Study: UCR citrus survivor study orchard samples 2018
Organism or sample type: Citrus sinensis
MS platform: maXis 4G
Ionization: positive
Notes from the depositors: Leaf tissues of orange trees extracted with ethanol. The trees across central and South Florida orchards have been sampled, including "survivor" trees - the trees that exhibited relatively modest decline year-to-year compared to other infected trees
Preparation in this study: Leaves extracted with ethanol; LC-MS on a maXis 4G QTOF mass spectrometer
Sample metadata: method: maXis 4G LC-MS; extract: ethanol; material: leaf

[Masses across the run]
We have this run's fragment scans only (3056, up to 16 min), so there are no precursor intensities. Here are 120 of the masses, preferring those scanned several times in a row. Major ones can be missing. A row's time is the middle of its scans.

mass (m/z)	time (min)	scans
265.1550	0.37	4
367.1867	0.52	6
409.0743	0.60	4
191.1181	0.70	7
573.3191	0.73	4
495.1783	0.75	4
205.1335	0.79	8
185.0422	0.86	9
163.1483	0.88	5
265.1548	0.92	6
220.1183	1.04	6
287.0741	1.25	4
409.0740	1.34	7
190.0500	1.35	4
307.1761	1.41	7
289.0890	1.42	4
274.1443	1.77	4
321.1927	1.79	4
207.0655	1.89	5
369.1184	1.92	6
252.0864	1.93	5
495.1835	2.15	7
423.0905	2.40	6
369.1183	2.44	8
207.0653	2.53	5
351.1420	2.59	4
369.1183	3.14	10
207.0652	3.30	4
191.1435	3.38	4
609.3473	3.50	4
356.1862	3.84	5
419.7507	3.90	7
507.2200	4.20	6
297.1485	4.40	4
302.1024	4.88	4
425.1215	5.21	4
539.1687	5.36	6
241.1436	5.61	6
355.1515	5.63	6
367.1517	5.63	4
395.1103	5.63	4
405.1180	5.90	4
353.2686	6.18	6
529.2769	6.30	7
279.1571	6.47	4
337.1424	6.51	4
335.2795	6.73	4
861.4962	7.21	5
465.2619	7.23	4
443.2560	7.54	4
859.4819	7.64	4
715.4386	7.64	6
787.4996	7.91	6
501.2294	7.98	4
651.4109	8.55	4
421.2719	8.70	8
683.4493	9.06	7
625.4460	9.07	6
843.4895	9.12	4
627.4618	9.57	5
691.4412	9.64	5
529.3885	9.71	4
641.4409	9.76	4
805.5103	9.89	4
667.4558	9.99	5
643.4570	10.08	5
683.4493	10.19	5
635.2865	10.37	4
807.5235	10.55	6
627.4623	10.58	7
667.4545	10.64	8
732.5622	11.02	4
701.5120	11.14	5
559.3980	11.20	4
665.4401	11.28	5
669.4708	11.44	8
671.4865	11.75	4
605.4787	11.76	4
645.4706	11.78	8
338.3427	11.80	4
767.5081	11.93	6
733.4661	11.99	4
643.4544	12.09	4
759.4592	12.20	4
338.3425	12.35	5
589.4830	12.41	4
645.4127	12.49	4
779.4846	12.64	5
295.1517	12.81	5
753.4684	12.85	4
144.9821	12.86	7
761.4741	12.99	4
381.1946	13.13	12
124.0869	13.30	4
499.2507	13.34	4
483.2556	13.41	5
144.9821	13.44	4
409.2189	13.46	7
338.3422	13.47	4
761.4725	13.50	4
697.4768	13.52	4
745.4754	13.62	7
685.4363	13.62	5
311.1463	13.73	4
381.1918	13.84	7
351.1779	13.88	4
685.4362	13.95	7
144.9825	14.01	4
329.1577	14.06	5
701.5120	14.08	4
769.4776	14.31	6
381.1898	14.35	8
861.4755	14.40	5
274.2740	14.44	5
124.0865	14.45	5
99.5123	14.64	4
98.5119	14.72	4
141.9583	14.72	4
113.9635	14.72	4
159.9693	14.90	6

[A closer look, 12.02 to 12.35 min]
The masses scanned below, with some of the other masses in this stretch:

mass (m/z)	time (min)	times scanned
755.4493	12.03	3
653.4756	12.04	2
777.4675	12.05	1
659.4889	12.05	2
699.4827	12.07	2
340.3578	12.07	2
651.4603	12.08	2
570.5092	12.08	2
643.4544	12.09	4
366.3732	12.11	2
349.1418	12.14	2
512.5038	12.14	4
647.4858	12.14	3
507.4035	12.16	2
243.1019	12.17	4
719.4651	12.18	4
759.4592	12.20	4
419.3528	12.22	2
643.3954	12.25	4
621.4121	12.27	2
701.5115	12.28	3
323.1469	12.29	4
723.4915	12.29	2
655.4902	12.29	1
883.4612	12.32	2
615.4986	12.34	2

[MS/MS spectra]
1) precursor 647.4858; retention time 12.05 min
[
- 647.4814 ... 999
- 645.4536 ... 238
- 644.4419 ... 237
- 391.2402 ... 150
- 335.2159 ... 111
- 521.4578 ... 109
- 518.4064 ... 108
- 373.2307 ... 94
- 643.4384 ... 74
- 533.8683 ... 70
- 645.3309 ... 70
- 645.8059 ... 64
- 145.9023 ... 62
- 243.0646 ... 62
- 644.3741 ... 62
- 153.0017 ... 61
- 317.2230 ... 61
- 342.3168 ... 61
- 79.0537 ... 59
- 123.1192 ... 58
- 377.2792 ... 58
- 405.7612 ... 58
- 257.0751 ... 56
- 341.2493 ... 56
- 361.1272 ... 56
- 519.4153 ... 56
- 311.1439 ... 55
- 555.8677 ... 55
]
Best ion formula, uncertain: C37H68NaO7+. This scan alone may not settle the call.

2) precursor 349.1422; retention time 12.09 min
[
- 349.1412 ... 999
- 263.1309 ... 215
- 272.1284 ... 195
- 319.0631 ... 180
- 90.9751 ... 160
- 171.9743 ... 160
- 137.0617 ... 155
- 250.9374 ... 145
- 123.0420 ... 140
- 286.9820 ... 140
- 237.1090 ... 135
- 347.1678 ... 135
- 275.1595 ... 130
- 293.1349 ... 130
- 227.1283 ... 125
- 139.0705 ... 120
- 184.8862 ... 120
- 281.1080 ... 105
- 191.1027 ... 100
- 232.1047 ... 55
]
Composition C20H22NaO4+; not identified further. This ion alone may not settle the call.

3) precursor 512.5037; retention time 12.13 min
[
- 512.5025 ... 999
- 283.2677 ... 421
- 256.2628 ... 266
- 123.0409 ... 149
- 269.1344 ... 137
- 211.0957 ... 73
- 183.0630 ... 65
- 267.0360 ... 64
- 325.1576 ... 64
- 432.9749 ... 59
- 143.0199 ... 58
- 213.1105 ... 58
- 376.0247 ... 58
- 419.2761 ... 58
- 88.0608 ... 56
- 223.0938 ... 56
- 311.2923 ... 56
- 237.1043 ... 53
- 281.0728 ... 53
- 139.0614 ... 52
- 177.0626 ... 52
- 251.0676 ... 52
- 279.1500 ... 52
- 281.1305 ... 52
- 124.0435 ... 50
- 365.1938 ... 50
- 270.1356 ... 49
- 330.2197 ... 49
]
Best ion formula, uncertain: C32H66NO3+.

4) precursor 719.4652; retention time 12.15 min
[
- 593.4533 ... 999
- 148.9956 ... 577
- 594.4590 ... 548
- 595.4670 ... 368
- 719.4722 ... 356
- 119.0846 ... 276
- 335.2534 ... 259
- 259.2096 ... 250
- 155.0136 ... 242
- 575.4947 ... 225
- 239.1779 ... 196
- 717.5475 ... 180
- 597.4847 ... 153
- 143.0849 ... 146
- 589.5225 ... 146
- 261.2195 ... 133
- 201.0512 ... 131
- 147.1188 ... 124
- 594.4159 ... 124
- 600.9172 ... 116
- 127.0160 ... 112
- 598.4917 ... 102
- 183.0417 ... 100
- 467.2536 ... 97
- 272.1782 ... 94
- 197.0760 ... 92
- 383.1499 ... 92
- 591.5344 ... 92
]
Likely formula C41H67O8P ([M+H]+, ion C41H68O8P+).

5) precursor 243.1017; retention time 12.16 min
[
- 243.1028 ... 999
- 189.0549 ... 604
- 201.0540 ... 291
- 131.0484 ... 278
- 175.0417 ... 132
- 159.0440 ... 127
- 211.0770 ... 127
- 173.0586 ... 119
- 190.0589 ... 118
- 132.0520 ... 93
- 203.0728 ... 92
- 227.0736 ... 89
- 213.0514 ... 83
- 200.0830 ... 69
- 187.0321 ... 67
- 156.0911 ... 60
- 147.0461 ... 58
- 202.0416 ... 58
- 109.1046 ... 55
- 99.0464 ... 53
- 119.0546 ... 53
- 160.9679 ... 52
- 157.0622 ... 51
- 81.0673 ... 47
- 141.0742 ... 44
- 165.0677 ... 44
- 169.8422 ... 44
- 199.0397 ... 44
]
Composition C15H15O3+; not identified further. Class: Coumarins and derivatives.
Structure candidates for C15H16O4 [M+H-H2O]+, most likely first: Micromarin F, COc1ccc2ccc(=O)oc2c1CC=C(C)CO: 14%; Auraptenol, C=C(C)C(O)Cc1c(OC)ccc2ccc(=O)oc12: 7%; not listed: 79%
Fragment ions: 243.1028: C15H15O3+ (precursor); 201.0540: C12H9O3+ (C3H6 lost); 200.0830: C13H12O2+•; 199.0397: C12H7O3+ (C3H8 lost); 189.0549: C11H9O3+ (C4H6 lost); 159.0440: C10H7O2+ (C5H8O lost); 131.0484: C9H7O+ (C6H8O2 lost)

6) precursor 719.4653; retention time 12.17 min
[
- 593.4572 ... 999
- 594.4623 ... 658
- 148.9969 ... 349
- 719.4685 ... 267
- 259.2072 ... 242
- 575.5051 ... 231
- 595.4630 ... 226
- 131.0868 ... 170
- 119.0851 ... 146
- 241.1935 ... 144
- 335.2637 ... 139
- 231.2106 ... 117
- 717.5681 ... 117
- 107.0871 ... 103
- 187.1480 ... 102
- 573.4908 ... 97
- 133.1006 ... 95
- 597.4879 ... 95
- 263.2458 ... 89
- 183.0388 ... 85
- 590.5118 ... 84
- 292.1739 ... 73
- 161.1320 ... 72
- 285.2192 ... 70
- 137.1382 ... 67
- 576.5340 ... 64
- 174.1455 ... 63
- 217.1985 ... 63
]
Likely formula C41H67O8P ([M+H]+, ion C41H68O8P+). Class: Glycerophospholipids.
Structure candidates for C41H67O8P [M+H]+, most likely first: CCC=CCC=CCC=CCC=CCCCCC(=O)OC(COC(=O)CCCCCCCC=CCC=CCC=CCC)COP(=O)(O)OCC: 21%; CCC=CCC=CCC=CCC=CCC=CCCCC(=O)OC(COC(=O)CCCCCCCC=CCC=CCCC)COP(=O)(O)OCC: 11%; CCC=CCC=CCC=CCC=CCCCCCCC(=O)OC(COC(=O)CCCCCC=CCC=CCC=CCC)COP(=O)(O)OCC: 9%; CCC=CCC=CCC=CCC=CCC=CCC=CCCC(=O)OC(COC(=O)CCCCCCCC=CCCCC)COP(=O)(O)OCC: 6%; CCC=CCC=CCC=CCC=CCCC(=O)OC(COC(=O)CCCCCCCCCC=CCC=CCC=CCC)COP(=O)(O)OCC: 5%; not listed: 48%
Fragment ions: 719.4685: C41H68O8P+ (precursor); 597.4879: C39H65O4+ (C2H3O4P lost); 594.4623: C39H62O4+•; 573.4908: C37H65O4+ (C4H3O4P lost); 231.2106: C17H27+; 187.1480: C14H19+; 161.1320: C12H17+; 133.1006: C10H13+; 119.0851: C9H11+

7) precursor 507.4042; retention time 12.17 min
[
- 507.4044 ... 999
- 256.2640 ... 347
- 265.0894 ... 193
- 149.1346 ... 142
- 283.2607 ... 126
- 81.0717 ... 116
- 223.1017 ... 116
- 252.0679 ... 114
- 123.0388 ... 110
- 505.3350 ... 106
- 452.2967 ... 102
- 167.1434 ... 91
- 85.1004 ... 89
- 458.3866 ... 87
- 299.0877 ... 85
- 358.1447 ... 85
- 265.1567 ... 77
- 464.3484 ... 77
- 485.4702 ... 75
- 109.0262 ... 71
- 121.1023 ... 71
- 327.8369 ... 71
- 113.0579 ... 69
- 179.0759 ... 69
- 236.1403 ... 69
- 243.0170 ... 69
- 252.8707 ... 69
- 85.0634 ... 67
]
Small ions: 167.1434 C11H19O+, 85.1004 C6H13+. No confident formula. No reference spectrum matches.

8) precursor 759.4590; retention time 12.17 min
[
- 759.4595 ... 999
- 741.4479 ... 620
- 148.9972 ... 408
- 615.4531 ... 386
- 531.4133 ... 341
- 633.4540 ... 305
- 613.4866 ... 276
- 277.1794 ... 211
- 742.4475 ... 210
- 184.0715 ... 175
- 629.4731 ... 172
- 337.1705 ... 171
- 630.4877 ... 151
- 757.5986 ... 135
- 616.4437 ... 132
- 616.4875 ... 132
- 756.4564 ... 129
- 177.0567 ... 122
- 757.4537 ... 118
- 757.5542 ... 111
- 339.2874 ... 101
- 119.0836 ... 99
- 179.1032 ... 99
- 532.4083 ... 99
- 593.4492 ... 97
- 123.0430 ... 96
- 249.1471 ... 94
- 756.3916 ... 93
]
Precursor loses H2O to 741.4479. No confident formula. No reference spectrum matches.

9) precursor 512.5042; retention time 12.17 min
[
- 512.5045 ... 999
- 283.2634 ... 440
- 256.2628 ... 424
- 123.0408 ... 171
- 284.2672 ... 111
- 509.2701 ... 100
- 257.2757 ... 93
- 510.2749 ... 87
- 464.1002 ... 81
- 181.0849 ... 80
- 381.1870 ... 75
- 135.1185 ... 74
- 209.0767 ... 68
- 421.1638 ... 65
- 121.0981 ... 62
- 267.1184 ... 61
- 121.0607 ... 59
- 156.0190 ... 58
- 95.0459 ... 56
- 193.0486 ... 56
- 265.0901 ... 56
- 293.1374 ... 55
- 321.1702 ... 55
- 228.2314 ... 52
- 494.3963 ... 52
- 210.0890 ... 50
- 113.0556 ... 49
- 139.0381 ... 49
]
Composition C32H66NO3+; not identified further.

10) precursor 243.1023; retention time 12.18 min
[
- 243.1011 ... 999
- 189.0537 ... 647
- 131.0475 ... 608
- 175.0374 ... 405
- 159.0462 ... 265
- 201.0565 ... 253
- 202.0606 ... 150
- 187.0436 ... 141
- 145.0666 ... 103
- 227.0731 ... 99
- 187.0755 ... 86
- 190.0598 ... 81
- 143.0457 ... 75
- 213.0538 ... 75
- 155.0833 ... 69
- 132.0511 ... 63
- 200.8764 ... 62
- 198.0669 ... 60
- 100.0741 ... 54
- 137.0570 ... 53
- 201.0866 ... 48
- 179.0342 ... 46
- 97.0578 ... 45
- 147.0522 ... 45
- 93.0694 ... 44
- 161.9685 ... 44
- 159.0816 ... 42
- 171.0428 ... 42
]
Composition C15H15O3+; not identified further. This scan alone may not settle the call.

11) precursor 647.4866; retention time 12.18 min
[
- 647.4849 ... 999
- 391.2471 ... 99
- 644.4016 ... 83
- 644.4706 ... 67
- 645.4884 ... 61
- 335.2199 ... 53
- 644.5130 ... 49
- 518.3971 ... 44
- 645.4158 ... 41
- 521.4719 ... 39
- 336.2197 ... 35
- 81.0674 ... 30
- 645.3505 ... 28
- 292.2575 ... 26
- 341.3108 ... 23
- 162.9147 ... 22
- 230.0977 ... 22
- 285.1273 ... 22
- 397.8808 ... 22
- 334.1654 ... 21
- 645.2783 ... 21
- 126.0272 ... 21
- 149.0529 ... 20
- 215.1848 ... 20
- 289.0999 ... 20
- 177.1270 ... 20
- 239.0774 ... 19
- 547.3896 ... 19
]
Best ion formula, uncertain: C37H68NaO7+. This scan alone may not settle the call.

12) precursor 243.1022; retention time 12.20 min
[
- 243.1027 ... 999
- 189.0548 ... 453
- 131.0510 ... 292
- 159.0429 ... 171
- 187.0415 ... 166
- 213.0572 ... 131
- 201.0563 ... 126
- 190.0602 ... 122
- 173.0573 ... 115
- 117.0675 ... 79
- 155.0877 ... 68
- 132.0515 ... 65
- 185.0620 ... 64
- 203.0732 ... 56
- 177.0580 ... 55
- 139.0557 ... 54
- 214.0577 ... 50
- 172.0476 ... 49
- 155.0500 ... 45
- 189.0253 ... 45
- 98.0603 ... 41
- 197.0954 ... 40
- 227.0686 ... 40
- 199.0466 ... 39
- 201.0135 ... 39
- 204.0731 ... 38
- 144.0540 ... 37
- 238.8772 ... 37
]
Composition C15H15O3+; not identified further. This scan alone may not settle the call.

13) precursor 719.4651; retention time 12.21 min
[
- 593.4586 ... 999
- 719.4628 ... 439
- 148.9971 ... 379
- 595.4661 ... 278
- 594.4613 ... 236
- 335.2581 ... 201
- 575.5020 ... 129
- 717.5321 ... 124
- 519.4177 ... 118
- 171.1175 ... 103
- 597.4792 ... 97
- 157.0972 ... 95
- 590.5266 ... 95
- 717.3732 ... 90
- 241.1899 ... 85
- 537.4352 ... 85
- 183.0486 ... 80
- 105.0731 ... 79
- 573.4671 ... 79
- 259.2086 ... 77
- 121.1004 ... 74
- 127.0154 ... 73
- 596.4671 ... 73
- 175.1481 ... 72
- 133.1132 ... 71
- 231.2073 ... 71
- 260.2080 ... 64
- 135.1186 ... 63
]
Likely formula C41H67O8P ([M+H]+, ion C41H68O8P+). Class: Glycerophospholipids.
Structure candidates for C41H67O8P [M+H]+, most likely first: CCC=CCC=CCC=CCC=CCCCCC(=O)OC(COC(=O)CCCCCCCC=CCC=CCC=CCC)COP(=O)(O)OCC: 21%; CCC=CCC=CCC=CCC=CCCCCCCC(=O)OC(COC(=O)CCCCCC=CCC=CCC=CCC)COP(=O)(O)OCC: 5%; CCC=CCC=CCC=CCC=CCC=CCCCC(=O)OC(COC(=O)CCCCCCCC=CCC=CCCC)COP(=O)(O)OCC: 4%; CCC=CCC=CCC=CCC=CCC=CCC=CCCC(=O)OC(COC(=O)CCCCCCCC=CCCCC)COP(=O)(O)OCC: 4%; not listed: 66%
Fragment ions: 719.4628: C41H68O8P+ (precursor); 593.4586: C39H61O4+ (C2H7O4P lost); 335.2581: C21H35O3+; 175.1481: C13H19+; 171.1175: C13H15+; 127.0154: C2H8O4P+; 121.1004: C9H13+

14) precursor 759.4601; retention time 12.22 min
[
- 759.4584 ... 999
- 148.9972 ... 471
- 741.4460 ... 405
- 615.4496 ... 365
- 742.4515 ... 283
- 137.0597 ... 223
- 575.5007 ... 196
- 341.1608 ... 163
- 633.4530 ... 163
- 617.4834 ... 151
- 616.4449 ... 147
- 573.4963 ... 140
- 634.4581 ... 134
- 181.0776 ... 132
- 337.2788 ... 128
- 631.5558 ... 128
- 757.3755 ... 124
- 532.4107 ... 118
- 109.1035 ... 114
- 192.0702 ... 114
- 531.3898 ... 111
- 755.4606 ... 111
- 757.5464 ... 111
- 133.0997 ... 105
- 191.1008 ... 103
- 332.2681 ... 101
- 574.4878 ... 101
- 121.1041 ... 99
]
No confident formula. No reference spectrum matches.

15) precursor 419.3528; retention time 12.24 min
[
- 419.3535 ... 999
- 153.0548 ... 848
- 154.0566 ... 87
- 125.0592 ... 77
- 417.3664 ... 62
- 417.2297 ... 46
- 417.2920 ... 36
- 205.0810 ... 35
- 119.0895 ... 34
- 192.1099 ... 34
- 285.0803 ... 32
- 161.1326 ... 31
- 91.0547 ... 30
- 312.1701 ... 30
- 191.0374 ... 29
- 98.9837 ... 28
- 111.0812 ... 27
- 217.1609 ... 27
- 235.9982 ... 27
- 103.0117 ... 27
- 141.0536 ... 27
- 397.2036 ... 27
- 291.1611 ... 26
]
Best ion formula, uncertain: C27H47O3+.
Fragment ions: 419.3535: C27H47O3+ (precursor); 153.0548: C8H9O3+; 125.0592: C7H9O2+

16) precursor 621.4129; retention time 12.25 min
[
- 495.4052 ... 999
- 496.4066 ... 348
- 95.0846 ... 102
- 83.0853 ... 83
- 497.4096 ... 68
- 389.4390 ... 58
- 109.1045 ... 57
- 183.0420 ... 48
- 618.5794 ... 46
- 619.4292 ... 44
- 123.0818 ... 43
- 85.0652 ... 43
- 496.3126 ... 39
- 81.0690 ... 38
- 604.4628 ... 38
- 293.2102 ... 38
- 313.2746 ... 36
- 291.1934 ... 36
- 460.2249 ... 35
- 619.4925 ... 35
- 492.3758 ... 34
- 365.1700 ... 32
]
Small ions: 95.0846 C7H11+, 83.0853 C6H11+. Formula candidates: C37H58NaO6+, score 0.09. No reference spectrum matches.

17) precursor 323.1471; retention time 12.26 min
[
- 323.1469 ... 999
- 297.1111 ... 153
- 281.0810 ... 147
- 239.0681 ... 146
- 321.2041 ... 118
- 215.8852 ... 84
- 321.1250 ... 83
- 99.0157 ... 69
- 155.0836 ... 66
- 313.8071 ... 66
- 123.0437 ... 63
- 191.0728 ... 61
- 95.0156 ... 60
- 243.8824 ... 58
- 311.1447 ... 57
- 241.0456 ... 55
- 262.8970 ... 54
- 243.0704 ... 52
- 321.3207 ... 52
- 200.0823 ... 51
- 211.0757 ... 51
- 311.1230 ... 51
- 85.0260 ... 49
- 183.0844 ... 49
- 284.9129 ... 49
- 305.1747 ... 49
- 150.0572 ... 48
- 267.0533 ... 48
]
Best ion formula, uncertain: C15H24NaO6+. The call may need more than this one scan.

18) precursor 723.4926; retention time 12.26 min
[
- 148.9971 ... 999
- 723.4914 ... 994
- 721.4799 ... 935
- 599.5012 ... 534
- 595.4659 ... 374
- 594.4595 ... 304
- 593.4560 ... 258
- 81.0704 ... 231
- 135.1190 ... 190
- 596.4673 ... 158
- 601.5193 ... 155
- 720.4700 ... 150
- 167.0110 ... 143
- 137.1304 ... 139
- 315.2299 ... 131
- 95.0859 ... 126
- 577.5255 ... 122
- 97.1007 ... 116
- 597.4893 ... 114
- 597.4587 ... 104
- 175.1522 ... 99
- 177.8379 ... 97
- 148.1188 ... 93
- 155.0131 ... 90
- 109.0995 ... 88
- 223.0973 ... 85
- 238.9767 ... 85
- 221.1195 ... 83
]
A weak lead: PA 36:2, C39H73O8P, [M+Na]+.
Fragment ions: 723.4914: C39H73NaO8P+ (precursor); 601.5193: C37H70NaO4+ (C2H3O4P lost); 599.5012: C37H68NaO4+ (C2H5O4P lost); 597.4587: C33H67NaO5P+ (C6H6O3 lost); 315.2299: C19H32NaO2+; 223.0973: C12H15O4+; 148.9971: C2H7NaO4P+; 97.1007: C7H13+; 95.0859: C7H11+; 81.0704: C6H9+

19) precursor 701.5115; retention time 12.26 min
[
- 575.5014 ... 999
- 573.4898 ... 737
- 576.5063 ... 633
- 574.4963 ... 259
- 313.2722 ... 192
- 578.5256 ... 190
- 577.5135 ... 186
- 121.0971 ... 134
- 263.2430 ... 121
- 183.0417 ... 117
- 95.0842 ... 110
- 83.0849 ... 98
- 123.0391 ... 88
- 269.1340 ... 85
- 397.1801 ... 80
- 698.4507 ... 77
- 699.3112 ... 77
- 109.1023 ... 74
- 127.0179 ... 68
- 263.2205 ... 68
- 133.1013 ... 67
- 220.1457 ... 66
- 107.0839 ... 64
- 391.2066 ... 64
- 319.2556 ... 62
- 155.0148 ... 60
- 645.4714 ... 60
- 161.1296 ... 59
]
Likely formula C39H73O8P ([M+H]+, ion C39H74O8P+). Class: Glycerophospholipids.
Structure candidates for C39H73O8P [M+H]+, most likely first: 1-palmitoyl-2-linoleoyl-glycero-3-phosphoethanol, CCCCCC=CCC=CCCCCCCCC(=O)OC(COC(=O)CCCCCCCCCCCCCCC)COP(=O)(O)OCC: 22%; CCCCCC=CCC=CCCCCCCCC(=O)OCC(COP(=O)(O)OCC)OC(=O)CCCCCCCCCCCCCCC: 15%; CCCC=CCCCCCCCC(=O)OCC(COP(=O)(O)OCC)OC(=O)CCCCCCCCCC=CCCCCCCCCC: 4%; CCCCCCCC=CCCCCCCCC(=O)OCC(COP(=O)(O)OCC)OC(=O)CCCCCCCC=CCCCCCCC: 4%; not listed: 55%
Fragment ions: 575.5014: C37H67O4+ (C2H7O4P lost); 574.4963: C37H66O4+•; 573.4898: C37H65O4+; 313.2722: C19H37O3+; 269.1340: C21H17+; 263.2205: C14H31O4+; 183.0417: C5H12O5P+; 133.1013: C10H13+; 83.0849: C6H11+

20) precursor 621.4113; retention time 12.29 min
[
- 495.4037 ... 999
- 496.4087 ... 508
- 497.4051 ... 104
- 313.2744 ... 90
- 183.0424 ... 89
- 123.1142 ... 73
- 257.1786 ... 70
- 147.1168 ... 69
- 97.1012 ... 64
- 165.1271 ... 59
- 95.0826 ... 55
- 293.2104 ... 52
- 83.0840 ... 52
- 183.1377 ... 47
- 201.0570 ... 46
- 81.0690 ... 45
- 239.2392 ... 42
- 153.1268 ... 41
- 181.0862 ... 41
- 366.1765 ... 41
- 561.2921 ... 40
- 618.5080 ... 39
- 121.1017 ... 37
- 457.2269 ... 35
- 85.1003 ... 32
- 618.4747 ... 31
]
Small ions: 147.1168 C11H15+, 97.1012 C7H13+. No confident formula. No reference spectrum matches.

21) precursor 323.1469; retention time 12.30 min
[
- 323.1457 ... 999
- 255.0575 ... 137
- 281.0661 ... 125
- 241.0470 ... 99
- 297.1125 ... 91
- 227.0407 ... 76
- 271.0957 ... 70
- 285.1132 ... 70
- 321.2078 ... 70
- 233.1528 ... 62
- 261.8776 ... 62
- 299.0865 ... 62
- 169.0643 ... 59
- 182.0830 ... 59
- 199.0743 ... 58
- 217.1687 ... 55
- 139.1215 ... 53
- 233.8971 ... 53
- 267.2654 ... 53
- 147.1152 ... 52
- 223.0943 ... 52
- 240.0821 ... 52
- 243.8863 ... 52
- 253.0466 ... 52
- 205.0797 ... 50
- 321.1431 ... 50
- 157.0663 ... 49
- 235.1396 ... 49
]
Precursor loses C6H8O6 to 147.1152. No confident formula. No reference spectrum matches.

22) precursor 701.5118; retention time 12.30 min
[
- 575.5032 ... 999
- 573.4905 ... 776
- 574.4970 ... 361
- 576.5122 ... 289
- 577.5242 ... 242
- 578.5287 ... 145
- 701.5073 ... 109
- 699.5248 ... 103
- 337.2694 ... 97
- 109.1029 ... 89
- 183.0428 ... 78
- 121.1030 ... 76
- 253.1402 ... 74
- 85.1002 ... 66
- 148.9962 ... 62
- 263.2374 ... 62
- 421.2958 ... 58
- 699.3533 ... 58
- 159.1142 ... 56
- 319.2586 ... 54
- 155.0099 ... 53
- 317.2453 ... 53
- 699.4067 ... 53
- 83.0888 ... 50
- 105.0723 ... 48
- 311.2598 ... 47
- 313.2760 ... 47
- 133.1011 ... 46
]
[M+H]+ of C39H73O8P; probably 1-palmitoyl-2-linoleoyl-glycero-3-phosphoethanol, CCCCCC=CCC=CCCCCCCCC(=O)OC(COC(=O)CCCCCCCCCCCCCCC)COP(=O)(O)OCC or a near isomer.
Structure candidates for C39H73O8P [M+H]+, most likely first: 1-palmitoyl-2-linoleoyl-glycero-3-phosphoethanol, CCCCCC=CCC=CCCCCCCCC(=O)OC(COC(=O)CCCCCCCCCCCCCCC)COP(=O)(O)OCC: 32%; CCCCCC=CCC=CCCCCCCCC(=O)OCC(COP(=O)(O)OCC)OC(=O)CCCCCCCCCCCCCCC: 6%; CCCCCCCC=CCCCCCCCC(=O)OCC(COP(=O)(O)OCC)OC(=O)CCCCCCCC=CCCCCCCC: 6%; CCCCCC=CCCCCCCCC(=O)OCC(COP(=O)(O)OCC)OC(=O)CCCCCCCC=CCCCCCCCCC: 4%; CCCCCCC=CCC=CCCCCCCCCCC(=O)OC(COC(=O)CCCCCCCCCCCC)COP(=O)(O)OCC: 3%; not listed: 49%
Fragment ions: 701.5073: C39H74O8P+ (precursor); 576.5122: C37H68O4+•; 575.5032: C37H67O4+ (C2H7O4P lost); 574.4970: C37H66O4+•; 573.4905: C37H65O4+; 421.2958: C25H41O5+; 311.2598: C19H35O3+; 263.2374: C18H31O+; 155.0099: C3H8O5P+; 133.1011: C10H13+; 85.1002: C6H13+

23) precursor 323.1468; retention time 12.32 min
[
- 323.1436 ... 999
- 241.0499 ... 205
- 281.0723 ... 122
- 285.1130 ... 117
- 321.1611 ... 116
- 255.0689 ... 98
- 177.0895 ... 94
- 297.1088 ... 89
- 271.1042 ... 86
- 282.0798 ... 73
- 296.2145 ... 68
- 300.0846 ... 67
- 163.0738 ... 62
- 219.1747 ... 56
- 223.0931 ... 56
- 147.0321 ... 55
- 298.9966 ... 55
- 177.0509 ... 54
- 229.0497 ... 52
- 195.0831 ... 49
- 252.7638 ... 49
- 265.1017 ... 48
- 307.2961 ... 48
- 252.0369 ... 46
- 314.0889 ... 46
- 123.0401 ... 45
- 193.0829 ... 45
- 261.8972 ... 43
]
Precursor loses C6H10O4 to 177.0895. No confident formula. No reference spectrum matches.

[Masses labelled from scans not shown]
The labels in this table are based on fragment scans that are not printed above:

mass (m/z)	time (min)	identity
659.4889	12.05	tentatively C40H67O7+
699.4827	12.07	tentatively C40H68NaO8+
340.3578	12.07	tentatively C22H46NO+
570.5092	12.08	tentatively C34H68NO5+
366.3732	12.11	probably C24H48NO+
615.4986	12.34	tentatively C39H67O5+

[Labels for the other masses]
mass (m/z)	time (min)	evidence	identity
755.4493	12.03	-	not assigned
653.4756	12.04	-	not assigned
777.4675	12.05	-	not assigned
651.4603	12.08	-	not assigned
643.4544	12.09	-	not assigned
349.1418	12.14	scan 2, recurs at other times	probably C20H22NaO4+ (perhaps background, or a peak's tail)
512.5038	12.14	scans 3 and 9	tentatively C32H66NO3+
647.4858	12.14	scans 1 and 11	tentatively C37H68NaO7+
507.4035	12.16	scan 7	not assigned
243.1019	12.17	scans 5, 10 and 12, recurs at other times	C15H15O3+ (perhaps background, or a peak's tail)
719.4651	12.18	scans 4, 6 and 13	probably C41H67O8P [M+H]+
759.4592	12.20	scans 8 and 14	not assigned
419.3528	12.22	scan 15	tentatively C27H47O3+
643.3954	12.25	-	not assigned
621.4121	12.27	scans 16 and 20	not assigned
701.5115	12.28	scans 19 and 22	likely 1-palmitoyl-2-linoleoyl-glycero-3-phosphoethanol or an isomer, C39H73O8P [M+H]+
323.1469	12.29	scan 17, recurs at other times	tentatively C15H24NaO6+ (perhaps background, or a peak's tail)
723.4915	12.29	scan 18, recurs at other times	tentatively PA 36:2, C39H73O8P [M+Na]+ (perhaps background, or a peak's tail)
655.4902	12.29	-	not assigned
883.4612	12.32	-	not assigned